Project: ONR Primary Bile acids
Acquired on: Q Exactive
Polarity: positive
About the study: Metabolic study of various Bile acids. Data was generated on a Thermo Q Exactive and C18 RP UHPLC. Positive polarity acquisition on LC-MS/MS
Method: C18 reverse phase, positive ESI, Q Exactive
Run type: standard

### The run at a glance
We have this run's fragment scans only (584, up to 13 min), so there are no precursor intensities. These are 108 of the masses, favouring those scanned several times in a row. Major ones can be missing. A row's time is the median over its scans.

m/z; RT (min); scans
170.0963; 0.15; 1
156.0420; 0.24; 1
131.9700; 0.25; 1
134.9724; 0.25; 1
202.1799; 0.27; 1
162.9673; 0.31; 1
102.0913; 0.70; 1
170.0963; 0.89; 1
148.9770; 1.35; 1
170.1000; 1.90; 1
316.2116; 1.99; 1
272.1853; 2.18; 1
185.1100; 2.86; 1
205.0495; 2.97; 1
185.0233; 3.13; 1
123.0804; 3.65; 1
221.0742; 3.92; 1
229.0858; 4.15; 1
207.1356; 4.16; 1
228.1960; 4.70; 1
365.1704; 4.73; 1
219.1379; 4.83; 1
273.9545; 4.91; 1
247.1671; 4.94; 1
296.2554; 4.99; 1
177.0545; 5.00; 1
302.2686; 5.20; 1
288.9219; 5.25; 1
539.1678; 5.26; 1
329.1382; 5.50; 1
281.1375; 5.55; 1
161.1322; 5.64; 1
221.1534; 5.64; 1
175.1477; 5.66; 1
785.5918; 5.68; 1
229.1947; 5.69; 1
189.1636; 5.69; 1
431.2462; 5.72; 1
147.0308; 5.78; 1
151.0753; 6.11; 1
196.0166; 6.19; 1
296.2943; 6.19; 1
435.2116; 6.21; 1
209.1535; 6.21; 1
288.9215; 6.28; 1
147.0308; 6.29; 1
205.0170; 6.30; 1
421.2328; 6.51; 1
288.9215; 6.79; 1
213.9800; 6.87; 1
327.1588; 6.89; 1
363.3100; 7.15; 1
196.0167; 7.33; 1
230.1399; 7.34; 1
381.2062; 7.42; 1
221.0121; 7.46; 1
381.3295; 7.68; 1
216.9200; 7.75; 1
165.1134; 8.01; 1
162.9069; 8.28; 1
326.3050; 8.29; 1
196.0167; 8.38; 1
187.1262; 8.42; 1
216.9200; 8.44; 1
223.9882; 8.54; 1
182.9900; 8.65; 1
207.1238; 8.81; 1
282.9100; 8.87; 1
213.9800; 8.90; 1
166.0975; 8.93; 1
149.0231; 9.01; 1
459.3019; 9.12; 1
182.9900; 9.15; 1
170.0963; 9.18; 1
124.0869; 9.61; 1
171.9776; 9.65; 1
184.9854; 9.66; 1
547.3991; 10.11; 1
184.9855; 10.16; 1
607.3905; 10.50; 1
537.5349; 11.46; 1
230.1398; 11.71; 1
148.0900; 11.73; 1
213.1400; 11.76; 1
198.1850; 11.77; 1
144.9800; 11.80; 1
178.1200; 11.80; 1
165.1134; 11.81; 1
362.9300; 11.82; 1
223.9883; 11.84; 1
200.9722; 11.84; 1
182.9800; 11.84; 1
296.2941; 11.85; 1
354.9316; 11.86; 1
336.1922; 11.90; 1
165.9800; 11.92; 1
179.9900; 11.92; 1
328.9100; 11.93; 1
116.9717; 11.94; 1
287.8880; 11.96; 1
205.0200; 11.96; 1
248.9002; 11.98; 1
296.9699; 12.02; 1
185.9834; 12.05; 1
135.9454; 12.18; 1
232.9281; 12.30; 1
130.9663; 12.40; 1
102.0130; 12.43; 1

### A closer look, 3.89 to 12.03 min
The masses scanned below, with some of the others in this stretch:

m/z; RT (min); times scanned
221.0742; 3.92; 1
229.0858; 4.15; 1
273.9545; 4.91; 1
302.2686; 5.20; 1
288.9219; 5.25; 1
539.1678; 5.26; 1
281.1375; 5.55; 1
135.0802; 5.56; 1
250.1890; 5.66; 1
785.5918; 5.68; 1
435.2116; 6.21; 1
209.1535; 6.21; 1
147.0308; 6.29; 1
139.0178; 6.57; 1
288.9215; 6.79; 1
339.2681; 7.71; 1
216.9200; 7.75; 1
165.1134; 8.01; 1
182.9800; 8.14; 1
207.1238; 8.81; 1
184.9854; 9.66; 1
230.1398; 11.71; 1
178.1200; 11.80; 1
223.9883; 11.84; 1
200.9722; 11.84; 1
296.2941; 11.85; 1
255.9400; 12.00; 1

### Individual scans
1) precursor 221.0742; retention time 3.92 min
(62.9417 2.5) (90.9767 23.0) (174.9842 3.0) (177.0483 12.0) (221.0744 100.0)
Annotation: Tentative composition C11H13N2OS+.

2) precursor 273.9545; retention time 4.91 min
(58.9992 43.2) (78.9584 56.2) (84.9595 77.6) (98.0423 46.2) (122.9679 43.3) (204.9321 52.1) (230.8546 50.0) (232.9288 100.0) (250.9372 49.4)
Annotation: Reads as inorganic or metal-containing ion. Estimated probability 0.65.

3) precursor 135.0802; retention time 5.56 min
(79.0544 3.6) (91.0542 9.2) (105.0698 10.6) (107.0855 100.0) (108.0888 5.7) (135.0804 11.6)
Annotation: C9H11O+; most likely C9H10O as [M+H]+. No structure assigned. Estimated probability 0.88. Class: Benzene and substituted derivatives.
Chance of each structure for C9H10O [M+H]+: 3,4-Dimethylbenzaldehyde, Cc1ccc(C=O)cc1C: 0.15; 2,4-Dimethylbenzaldehyde, Cc1ccc(C=O)c(C)c1: 0.07; 3,5-Dimethylbenzaldehyde, Cc1cc(C)cc(C=O)c1: 0.04; none of these: 0.74
Peak assignments: 91.0542: C7H7+ (C2H4O lost); 105.0698: C8H9+ (CH2O lost); 107.0855: C8H11+ (CO lost); 135.0804: C9H11O+ precursor

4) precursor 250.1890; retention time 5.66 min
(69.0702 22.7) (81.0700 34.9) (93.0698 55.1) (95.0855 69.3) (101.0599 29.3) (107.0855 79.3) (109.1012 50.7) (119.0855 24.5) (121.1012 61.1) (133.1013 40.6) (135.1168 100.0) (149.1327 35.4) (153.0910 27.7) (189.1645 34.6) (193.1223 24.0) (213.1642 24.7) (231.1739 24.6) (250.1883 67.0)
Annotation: No confident match or formula.

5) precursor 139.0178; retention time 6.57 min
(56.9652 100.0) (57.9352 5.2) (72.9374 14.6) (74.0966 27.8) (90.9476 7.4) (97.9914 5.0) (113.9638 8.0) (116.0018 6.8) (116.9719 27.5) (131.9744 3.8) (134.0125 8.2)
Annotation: Reads as inorganic or metal-containing ion. Estimated probability 0.80.

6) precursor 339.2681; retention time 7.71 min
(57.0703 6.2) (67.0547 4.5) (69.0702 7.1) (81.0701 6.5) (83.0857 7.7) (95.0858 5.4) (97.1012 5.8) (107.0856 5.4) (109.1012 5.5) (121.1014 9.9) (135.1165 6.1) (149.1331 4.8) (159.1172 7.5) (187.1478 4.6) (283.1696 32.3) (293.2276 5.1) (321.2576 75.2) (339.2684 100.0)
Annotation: Tentative composition C24H35O+. Estimated probability 0.73.
Peak assignments: 57.0703: C4H9+; 67.0547: C5H7+; 69.0702: C5H9+; 81.0701: C6H9+; 83.0857: C6H11+; 95.0858: C7H11+; 97.1012: C7H13+; 107.0856: C8H11+; 109.1012: C8H13+; 121.1014: C9H13+; 135.1165: C10H15+; 149.1331: C11H17+; 159.1172: C12H15+; 187.1478: C14H19+; 293.2276: C22H29+ (C2H6O lost); 321.2576: C24H33+ (H2O lost); 339.2684: C24H35O+ precursor

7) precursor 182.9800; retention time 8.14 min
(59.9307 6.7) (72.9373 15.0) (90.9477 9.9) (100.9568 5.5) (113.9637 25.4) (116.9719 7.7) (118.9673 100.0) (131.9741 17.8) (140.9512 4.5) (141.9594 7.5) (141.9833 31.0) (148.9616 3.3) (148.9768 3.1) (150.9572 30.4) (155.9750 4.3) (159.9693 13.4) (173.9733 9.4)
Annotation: Reads as inorganic or metal-containing ion. Estimated probability 0.80.

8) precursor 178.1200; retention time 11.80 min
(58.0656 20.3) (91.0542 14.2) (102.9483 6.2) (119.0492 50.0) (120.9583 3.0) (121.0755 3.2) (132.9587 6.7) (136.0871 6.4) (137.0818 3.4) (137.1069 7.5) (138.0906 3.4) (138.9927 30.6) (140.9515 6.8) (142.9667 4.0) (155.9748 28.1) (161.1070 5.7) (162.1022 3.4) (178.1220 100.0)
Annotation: No confident match or formula.

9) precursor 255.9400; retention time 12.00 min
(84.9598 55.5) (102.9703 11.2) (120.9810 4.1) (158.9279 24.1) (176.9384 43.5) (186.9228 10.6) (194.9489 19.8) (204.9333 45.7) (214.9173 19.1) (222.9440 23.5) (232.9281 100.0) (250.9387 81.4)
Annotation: Reads as inorganic or metal-containing ion. Estimated probability 0.80.

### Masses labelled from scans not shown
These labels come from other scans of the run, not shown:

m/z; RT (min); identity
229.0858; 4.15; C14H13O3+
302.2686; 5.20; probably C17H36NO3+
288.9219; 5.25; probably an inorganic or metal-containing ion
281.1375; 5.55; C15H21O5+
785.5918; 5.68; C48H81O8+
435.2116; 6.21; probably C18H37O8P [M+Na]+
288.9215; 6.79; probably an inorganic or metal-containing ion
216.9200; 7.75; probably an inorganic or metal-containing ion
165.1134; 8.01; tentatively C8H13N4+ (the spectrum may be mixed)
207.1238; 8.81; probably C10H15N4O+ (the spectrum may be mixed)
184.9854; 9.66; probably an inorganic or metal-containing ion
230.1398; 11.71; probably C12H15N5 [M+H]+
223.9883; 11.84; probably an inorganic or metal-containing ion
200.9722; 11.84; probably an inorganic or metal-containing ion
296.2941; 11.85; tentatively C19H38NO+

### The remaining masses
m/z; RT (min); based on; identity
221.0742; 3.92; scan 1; tentatively C11H13N2OS+
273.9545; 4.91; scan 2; probably an inorganic or metal-containing ion
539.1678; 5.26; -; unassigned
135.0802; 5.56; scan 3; probably C9H10O [M+H]+
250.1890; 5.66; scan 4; unassigned
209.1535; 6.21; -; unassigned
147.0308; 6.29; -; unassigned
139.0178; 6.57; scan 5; probably an inorganic or metal-containing ion
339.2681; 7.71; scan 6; tentatively C24H35O+
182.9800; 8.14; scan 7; probably an inorganic or metal-containing ion
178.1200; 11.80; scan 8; unassigned
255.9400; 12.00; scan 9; probably an inorganic or metal-containing ion